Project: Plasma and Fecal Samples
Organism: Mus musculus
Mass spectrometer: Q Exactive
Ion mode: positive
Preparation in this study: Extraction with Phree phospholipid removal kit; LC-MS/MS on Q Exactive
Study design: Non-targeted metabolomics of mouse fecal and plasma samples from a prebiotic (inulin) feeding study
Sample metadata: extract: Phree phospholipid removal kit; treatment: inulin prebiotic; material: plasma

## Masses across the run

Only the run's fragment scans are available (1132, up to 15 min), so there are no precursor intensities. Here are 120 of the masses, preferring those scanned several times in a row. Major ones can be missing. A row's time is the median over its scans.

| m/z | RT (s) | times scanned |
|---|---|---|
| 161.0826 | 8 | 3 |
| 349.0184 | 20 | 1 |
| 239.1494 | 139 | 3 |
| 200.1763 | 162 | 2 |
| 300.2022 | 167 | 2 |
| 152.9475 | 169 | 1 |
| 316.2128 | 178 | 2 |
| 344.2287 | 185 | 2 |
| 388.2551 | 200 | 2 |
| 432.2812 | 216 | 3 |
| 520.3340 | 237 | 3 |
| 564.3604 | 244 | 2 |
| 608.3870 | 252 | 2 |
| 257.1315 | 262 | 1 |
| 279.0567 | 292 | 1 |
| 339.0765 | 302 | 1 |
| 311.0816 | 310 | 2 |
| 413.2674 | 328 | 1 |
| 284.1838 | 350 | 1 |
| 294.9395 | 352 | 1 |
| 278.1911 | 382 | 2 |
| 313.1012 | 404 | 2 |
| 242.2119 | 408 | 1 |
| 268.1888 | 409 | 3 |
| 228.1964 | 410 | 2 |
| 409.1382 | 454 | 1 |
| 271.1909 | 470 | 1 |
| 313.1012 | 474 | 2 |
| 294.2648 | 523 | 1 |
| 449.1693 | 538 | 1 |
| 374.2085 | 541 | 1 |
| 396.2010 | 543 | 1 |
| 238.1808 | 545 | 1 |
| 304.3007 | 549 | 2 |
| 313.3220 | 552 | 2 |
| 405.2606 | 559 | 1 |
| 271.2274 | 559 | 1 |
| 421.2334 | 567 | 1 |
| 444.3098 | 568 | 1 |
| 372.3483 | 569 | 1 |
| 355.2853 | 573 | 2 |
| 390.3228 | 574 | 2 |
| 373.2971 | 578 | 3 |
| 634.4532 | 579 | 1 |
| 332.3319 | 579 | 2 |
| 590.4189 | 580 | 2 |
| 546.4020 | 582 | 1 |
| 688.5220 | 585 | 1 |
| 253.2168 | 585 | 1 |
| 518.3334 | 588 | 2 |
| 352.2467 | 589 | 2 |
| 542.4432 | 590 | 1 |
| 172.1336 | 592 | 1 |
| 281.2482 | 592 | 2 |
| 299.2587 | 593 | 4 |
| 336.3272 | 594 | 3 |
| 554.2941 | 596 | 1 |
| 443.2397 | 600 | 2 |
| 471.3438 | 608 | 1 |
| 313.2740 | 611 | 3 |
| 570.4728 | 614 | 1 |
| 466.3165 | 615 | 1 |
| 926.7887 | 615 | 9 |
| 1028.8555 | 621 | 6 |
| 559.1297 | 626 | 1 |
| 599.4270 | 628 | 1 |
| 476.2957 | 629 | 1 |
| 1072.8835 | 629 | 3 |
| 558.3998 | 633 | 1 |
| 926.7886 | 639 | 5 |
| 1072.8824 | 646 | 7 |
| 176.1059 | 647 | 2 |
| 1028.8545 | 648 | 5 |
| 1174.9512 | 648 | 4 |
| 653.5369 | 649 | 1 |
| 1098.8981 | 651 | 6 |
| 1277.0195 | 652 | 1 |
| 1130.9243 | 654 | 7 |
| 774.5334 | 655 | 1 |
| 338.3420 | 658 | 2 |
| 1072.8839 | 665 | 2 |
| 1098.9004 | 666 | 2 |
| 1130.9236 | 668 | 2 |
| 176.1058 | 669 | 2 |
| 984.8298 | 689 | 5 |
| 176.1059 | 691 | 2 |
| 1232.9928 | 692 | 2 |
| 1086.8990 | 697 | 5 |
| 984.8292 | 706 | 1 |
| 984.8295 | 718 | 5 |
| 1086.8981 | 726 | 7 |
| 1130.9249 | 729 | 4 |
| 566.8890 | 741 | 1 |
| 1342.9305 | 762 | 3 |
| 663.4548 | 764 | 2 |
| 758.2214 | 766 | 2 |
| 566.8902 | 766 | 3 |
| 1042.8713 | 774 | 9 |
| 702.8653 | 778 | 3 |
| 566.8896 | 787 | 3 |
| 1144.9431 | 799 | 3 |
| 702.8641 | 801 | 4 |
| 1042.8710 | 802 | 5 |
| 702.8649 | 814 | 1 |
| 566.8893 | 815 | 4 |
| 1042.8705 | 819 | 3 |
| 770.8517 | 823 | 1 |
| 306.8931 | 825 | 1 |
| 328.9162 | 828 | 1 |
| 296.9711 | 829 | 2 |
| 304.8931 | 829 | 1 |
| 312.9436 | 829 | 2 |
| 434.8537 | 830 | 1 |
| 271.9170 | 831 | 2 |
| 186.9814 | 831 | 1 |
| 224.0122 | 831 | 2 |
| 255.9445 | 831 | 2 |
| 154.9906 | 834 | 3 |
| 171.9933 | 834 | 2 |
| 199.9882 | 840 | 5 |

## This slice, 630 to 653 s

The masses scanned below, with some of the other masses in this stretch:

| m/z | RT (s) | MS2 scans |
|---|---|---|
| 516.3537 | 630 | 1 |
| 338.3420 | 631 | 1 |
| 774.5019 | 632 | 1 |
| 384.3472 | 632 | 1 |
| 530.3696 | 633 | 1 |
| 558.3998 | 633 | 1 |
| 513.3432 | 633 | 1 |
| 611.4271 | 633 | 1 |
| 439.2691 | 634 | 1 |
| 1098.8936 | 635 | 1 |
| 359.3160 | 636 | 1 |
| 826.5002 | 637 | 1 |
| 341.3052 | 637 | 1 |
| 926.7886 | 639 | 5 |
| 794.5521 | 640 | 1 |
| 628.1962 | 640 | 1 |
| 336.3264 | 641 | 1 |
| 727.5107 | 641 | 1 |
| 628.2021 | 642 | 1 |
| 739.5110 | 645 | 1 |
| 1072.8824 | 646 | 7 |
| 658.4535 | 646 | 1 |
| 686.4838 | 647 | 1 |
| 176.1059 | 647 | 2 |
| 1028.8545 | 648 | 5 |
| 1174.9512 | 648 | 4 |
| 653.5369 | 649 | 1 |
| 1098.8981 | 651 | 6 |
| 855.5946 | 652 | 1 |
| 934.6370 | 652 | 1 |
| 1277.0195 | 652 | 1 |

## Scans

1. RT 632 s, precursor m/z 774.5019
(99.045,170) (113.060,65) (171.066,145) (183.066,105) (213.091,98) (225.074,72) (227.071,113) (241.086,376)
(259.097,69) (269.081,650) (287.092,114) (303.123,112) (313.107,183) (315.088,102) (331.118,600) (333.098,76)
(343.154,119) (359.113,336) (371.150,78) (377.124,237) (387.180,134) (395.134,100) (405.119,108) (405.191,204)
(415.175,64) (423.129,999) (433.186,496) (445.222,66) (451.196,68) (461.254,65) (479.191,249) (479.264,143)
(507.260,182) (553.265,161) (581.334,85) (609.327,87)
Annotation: Low-mass fragments fit 113.060 C6H9O2+, 99.045 C5H7O2+.

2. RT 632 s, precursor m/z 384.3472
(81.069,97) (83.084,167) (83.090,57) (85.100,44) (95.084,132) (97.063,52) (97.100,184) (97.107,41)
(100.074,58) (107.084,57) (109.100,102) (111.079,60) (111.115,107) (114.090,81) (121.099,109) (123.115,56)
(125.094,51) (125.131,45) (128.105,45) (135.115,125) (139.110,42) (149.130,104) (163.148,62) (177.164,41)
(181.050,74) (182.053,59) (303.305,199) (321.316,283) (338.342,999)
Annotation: C23H46NO3+; most likely C23H45NO3 as [M+H]+. No structure assigned. This scan alone may not settle the call. Estimated probability 0.75.
Assigned peaks: 163.148 C12H19+ | 177.164 C13H21+ | 303.305 C22H39+ | 321.316 C22H41O+ (CH5NO2 lost) | 338.342 C22H44NO+ (CH2O2 lost)

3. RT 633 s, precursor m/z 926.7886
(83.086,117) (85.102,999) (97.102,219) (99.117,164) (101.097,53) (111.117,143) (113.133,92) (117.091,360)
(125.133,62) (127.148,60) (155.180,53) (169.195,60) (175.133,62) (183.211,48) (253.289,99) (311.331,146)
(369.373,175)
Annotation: Ion formula probably C51H108NO12+. Estimated probability 0.62.
Assigned peaks: 83.086 C6H11+ | 85.102 C6H13+ | 97.102 C7H13+ | 99.117 C7H15+ | 101.097 C6H13O+ | 111.117 C8H15+ | 113.133 C8H17+ | 117.091 C6H13O2+ | 125.133 C9H17+ | 127.148 C9H19+ | 155.180 C11H23+ | 169.195 C12H25+ | 175.133 C9H19O3+ | 183.211 C13H27+ | 253.289 C18H37+ | 311.331 C21H43O+ | 369.373 C24H49O2+
Ranked candidates for C51H104O12 [M+NH4]+: CCCCCCCCCCCCCCCCCCOCC(C)OCC(C)OCC(C)OCC(C)OCC(C)OCC(C)OCC(C)OCC(C)OCC(C)OCC(C)OCC(C)O (in silico): 0.16 | not listed: 0.84

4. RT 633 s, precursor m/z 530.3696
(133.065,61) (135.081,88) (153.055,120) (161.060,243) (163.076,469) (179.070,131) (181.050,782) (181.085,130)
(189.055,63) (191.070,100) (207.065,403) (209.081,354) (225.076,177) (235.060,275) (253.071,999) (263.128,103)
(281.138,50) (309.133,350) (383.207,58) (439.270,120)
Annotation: C28H52NO8+; most likely C28H48O8 as [M+NH4]+. No structure assigned. Estimated probability 0.88.
Assigned peaks: 133.065 C9H9O+ | 135.081 C9H11O+ | 153.055 C8H9O3+ | 161.060 C10H9O2+ | 163.076 C10H11O2+ | 179.070 C10H11O3+ | 181.050 C9H9O4+ | 189.055 C11H9O3+ | 191.070 C11H11O3+ | 207.065 C11H11O4+ | 209.081 C11H13O4+ | 225.076 C11H13O5+ | 235.060 C12H11O5+ | 253.071 C12H13O6+ | 263.128 C15H19O4+ | 281.138 C15H21O5+

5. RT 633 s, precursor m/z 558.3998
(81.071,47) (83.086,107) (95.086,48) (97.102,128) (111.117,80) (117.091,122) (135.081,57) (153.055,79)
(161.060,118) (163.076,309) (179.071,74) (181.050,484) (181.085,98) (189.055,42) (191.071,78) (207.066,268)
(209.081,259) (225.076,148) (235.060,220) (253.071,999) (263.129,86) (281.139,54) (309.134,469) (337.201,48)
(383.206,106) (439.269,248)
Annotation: [M+NH4]+ of C30H52O8; a weak lead is tetrapentyl cyclohexane-1,2,4,5-tetracarboxylate, CCCCCOC(=O)C1CC(C(=O)OCCCCC)C(C(=O)OCCCCC)CC1C(=O)OCCCCC or something close to it. Estimated probability 0.51.
Assigned peaks: 81.071 C6H9+ | 83.086 C6H11+ | 95.086 C7H11+ | 97.102 C7H13+ | 111.117 C8H15+ | 117.091 C6H13O2+ | 135.081 C9H11O+ | 153.055 C8H9O3+ | 161.060 C10H9O2+ | 163.076 C10H11O2+ | 179.071 C10H11O3+ | 181.050 C9H9O4+ | 189.055 C11H9O3+ | 191.071 C11H11O3+ | 207.066 C11H11O4+ | 209.081 C11H13O4+ | 225.076 C11H13O5+ | 235.060 C12H11O5+ | 253.071 C12H13O6+ | 263.129 C15H19O4+ | 281.139 C15H21O5+

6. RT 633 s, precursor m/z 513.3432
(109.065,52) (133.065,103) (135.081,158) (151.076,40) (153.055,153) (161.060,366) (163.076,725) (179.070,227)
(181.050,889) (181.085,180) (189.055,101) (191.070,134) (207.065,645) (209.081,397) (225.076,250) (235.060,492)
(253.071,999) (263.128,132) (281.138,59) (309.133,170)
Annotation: Appears at about the same time as scan 4, and together they fit one molecule, C28H48O8, as [M+NH4]+ there and [M+H]+ here. The ion is then C28H49O8+.
Assigned peaks: 109.065 C7H9O+ | 133.065 C9H9O+ | 135.081 C9H11O+ | 151.076 C9H11O2+ | 153.055 C8H9O3+ | 161.060 C10H9O2+ | 163.076 C10H11O2+ | 179.070 C10H11O3+ | 181.050 C9H9O4+ | 189.055 C11H9O3+ | 191.070 C11H11O3+ | 207.065 C11H11O4+ | 209.081 C11H13O4+ | 225.076 C11H13O5+ | 235.060 C12H11O5+ | 253.071 C12H13O6+ | 263.128 C15H19O4+ | 281.138 C15H21O5+

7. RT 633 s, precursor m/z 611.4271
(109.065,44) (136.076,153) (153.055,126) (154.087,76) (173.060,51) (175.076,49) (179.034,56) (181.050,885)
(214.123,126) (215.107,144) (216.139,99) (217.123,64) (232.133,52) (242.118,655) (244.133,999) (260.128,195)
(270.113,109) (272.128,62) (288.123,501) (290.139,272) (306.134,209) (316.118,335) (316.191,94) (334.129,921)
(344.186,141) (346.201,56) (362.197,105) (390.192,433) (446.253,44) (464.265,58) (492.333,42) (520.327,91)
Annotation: Low-mass fragments fit 154.087 C8H12NO2+, 153.055 C8H9O3+, 136.076 C8H10NO+. Possible markers: 136.076 (tyrosine immonium).

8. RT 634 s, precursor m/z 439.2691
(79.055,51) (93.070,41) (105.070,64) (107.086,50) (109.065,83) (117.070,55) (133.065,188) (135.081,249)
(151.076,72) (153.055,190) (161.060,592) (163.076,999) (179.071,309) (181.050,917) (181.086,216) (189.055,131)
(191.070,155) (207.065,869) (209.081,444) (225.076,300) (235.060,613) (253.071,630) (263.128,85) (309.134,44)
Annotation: Candidate ion formulas, none certain: C24H39O7+ 0.50. If right, neutral C24H38O7, [M+H]+. Assuming C24H39O7+: fragments: 309.134 C16H21O6+, 263.128 C15H19O4+, 253.071 C12H13O6+, 235.060 C12H11O5+, 225.076 C11H13O5+, 209.081 C11H13O4+, 207.065 C11H11O4+, 191.070 C11H11O3+, 189.055 C11H9O3+, 181.086 C10H13O3+, 181.050 C9H9O4+, 179.071 C10H11O3+, 163.076 C10H11O2+, 161.060 C10H9O2+, 153.055 C8H9O3+, 151.076 C9H11O2+, 135.081 C9H11O+, 133.065 C9H9O+, 117.070 C9H9+, 109.065 C7H9O+, 107.086 C8H11+, 105.070 C8H9+, 93.070 C7H9+, 79.055 C6H7+.

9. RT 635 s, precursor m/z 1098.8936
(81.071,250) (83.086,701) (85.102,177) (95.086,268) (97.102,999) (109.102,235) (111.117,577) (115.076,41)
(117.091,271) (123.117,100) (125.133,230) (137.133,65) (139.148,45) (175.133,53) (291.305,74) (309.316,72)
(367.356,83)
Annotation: Low-mass fragments fit 137.133 C10H17+, 125.133 C9H17+, 123.117 C9H15+, 117.091 C6H13O2+, 111.117 C8H15+, 109.102 C8H13+, 97.102 C7H13+, 95.086 C7H11+, 85.102 C6H13+, 83.086 C6H11+, 81.071 C6H9+.

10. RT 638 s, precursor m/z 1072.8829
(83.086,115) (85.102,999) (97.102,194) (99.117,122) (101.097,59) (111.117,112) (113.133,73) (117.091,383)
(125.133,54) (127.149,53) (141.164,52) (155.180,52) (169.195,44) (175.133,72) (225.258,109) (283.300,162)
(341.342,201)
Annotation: Low-mass fragments fit 155.180 C11H23+, 141.164 C10H21+, 127.149 C9H19+, 125.133 C9H17+, 117.091 C6H13O2+, 113.133 C8H17+, 111.117 C8H15+, 101.097 C6H13O+, 99.117 C7H15+, 97.102 C7H13+, 85.102 C6H13+, 83.086 C6H11+.

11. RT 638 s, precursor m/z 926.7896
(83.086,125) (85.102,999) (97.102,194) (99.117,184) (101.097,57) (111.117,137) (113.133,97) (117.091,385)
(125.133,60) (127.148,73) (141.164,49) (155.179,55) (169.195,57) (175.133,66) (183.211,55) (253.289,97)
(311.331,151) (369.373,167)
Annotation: Ion formula probably C51H108NO12+. Estimated probability 0.62.
Assigned peaks: 83.086 C6H11+ | 85.102 C6H13+ | 97.102 C7H13+ | 99.117 C7H15+ | 101.097 C6H13O+ | 111.117 C8H15+ | 113.133 C8H17+ | 117.091 C6H13O2+ | 125.133 C9H17+ | 127.148 C9H19+ | 141.164 C10H21+ | 155.179 C11H23+ | 169.195 C12H25+ | 175.133 C9H19O3+ | 183.211 C13H27+ | 253.289 C18H37+ | 311.331 C21H43O+ | 369.373 C24H49O2+
Ranked candidates for C51H104O12 [M+NH4]+: CCCCCCCCCCCCCCCCCCOCC(C)OCC(C)OCC(C)OCC(C)OCC(C)OCC(C)OCC(C)OCC(C)OCC(C)OCC(C)OCC(C)O (in silico): 0.16 | not listed: 0.84

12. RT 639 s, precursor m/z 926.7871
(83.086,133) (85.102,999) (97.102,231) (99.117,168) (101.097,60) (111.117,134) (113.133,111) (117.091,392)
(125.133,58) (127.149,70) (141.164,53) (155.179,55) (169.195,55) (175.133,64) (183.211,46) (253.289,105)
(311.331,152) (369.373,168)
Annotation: Ion formula probably C51H108NO12+. Estimated probability 0.62.
Assigned peaks: 83.086 C6H11+ | 85.102 C6H13+ | 97.102 C7H13+ | 99.117 C7H15+ | 101.097 C6H13O+ | 111.117 C8H15+ | 113.133 C8H17+ | 117.091 C6H13O2+ | 125.133 C9H17+ | 127.149 C9H19+ | 141.164 C10H21+ | 155.179 C11H23+ | 169.195 C12H25+ | 175.133 C9H19O3+ | 183.211 C13H27+ | 253.289 C18H37+ | 311.331 C21H43O+ | 369.373 C24H49O2+
Ranked candidates for C51H104O12 [M+NH4]+: CCCCCCCCCCCCCCCCCCOCC(C)OCC(C)OCC(C)OCC(C)OCC(C)OCC(C)OCC(C)OCC(C)OCC(C)OCC(C)OCC(C)O (in silico): 0.16 | not listed: 0.84

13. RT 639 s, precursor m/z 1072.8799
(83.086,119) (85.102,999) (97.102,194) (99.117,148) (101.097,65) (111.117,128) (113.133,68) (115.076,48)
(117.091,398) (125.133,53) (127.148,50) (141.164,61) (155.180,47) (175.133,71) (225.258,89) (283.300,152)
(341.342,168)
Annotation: Low-mass fragments fit 141.164 C10H21+, 127.148 C9H19+, 125.133 C9H17+, 117.091 C6H13O2+, 113.133 C8H17+, 111.117 C8H15+, 101.097 C6H13O+, 99.117 C7H15+, 97.102 C7H13+, 85.102 C6H13+, 83.086 C6H11+.

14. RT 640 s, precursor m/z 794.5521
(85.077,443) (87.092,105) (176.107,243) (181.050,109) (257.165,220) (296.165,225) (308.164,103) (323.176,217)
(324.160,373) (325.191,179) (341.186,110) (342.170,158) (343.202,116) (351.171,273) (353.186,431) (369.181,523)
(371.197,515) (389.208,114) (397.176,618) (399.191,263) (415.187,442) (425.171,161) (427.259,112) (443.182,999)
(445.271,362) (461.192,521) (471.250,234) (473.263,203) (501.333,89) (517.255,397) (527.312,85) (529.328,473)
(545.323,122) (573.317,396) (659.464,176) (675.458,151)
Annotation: Low-mass fragments fit 87.092 C4H11N2+, 85.077 C4H9N2+.

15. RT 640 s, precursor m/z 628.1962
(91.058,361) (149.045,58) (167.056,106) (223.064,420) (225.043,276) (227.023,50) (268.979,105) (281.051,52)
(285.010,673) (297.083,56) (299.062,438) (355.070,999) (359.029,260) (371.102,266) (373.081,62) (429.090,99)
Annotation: Reads as siloxane background ion. Estimated probability 0.95.

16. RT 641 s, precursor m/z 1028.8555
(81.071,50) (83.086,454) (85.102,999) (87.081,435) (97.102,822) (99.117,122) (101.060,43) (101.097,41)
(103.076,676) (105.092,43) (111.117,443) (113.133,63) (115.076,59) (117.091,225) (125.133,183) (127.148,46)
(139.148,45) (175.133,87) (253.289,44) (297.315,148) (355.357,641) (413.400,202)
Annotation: Low-mass fragments fit 125.133 C9H17+, 117.091 C6H13O2+, 115.076 C6H11O2+, 113.133 C8H17+, 111.117 C8H15+, 103.076 C5H11O2+, 99.117 C7H15+, 97.102 C7H13+, 87.081 C5H11O+, 85.102 C6H13+, 83.086 C6H11+.

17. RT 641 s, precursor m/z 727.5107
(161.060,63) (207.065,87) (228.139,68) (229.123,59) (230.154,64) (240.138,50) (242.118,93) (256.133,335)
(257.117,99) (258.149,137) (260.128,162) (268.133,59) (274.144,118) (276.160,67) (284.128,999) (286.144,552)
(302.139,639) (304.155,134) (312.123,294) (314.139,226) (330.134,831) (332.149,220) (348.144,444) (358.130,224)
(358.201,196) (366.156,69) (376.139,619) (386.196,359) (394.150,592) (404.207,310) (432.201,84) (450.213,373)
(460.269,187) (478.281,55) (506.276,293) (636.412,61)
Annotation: Candidate ion formulas, none certain: C39H71N2O10+ 0.14.

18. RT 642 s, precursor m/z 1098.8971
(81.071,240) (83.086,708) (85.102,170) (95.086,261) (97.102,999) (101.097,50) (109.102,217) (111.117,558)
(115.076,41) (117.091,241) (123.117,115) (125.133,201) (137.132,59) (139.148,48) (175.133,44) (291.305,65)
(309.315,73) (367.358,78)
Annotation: Low-mass fragments fit 137.132 C10H17+, 125.133 C9H17+, 123.117 C9H15+, 117.091 C6H13O2+, 111.117 C8H15+, 109.102 C8H13+, 101.097 C6H13O+, 97.102 C7H13+, 95.086 C7H11+, 85.102 C6H13+, 83.086 C6H11+, 81.071 C6H9+.

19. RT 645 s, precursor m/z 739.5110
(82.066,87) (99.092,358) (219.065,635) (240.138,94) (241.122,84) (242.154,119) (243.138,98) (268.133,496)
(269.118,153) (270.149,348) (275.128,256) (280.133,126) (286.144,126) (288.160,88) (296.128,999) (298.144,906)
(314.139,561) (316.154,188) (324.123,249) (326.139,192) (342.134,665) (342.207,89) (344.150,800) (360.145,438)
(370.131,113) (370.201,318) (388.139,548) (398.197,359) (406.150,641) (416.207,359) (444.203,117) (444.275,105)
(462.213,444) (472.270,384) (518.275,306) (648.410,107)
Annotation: Candidate ion formulas, none certain: C40H71N2O10+ 0.35. Low-mass fragments fit 99.092 C5H11N2+, 82.066 C5H8N+.

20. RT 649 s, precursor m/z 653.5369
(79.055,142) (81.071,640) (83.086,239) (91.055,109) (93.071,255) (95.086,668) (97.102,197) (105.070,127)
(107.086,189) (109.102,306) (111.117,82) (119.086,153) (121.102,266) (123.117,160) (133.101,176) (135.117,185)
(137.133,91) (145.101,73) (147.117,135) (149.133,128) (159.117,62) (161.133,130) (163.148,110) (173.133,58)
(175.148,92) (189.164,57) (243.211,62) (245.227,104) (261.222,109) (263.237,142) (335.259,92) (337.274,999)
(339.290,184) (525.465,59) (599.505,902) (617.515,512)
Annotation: Ion formula probably C39H73O7+.
Assigned peaks: 79.055 C6H7+ | 81.071 C6H9+ | 83.086 C6H11+ | 91.055 C7H7+ | 93.071 C7H9+ | 95.086 C7H11+ | 97.102 C7H13+ | 105.070 C8H9+ | 107.086 C8H11+ | 109.102 C8H13+ | 111.117 C8H15+ | 119.086 C9H11+ | 121.102 C9H13+ | 123.117 C9H15+ | 133.101 C10H13+ | 135.117 C10H15+ | 137.133 C10H17+ | 145.101 C11H13+ | 147.117 C11H15+ | 149.133 C11H17+ | 159.117 C12H15+ | 161.133 C12H17+ | 163.148 C12H19+ | 173.133 C13H17+ | 175.148 C13H19+ | 189.164 C14H21+ | 243.211 C18H27+ | 245.227 C18H29+ | 261.222 C18H29O+ | 263.237 C18H31O+ | 335.259 C21H35O3+ | 337.274 C21H37O3+ | 339.290 C21H39O3+ | 599.505 C39H67O4+ (3 H2O lost) | 617.515 C39H69O5+ (2 H2O lost)

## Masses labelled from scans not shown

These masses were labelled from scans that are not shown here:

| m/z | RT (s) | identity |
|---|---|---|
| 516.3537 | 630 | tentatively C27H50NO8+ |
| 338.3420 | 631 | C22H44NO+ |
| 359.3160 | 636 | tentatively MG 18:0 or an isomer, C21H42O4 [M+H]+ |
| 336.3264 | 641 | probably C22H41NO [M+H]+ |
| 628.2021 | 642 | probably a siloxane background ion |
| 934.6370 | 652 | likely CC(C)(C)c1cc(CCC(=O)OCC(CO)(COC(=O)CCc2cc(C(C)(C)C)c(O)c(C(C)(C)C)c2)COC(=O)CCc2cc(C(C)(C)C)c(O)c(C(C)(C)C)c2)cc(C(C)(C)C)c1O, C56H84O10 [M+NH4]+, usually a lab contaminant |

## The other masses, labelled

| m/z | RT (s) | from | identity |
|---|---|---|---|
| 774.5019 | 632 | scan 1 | unassigned |
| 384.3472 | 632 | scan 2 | probably C23H45NO3 [M+H]+ |
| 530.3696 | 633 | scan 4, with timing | probably [M+NH4]+ of the molecule that gives 513.3432 (C28H48O8) |
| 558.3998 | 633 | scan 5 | tentatively tetrapentyl cyclohexane-1,2,4,5-tetracarboxylate or an isomer, C30H52O8 [M+NH4]+, usually a lab contaminant |
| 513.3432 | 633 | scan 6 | probably C28H48O8 [M+H]+ |
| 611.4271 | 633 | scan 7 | unassigned |
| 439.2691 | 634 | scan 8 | unassigned |
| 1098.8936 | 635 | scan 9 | unassigned |
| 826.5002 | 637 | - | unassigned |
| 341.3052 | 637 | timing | probably [M+H-H2O]+ of the molecule that gives 359.3160 (tentatively MG 18:0 or an isomer) |
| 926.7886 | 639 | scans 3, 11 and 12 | tentatively C51H108NO12+ |
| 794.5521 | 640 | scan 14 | unassigned |
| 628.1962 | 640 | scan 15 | probably a siloxane background ion |
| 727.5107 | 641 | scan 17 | unassigned |
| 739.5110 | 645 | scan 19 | unassigned |
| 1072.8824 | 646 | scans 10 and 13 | unassigned |
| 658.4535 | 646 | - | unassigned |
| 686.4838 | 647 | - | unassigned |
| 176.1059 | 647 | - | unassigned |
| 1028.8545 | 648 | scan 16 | unassigned |
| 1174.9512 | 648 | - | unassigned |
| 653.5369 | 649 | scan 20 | tentatively C39H73O7+ |
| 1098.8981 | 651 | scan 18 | unassigned |
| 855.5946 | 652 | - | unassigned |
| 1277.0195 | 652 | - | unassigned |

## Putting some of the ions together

- At 633 s, 2 masses probably come from one molecule, C28H48O8: 513.3432 [M+H]+ and 530.3696 [M+NH4]+.
- At 636 s, 2 masses probably come from one molecule, tentatively MG 18:0 or an isomer (C21H42O4): 359.3160 [M+H]+ and 341.3052 [M+H-H2O]+.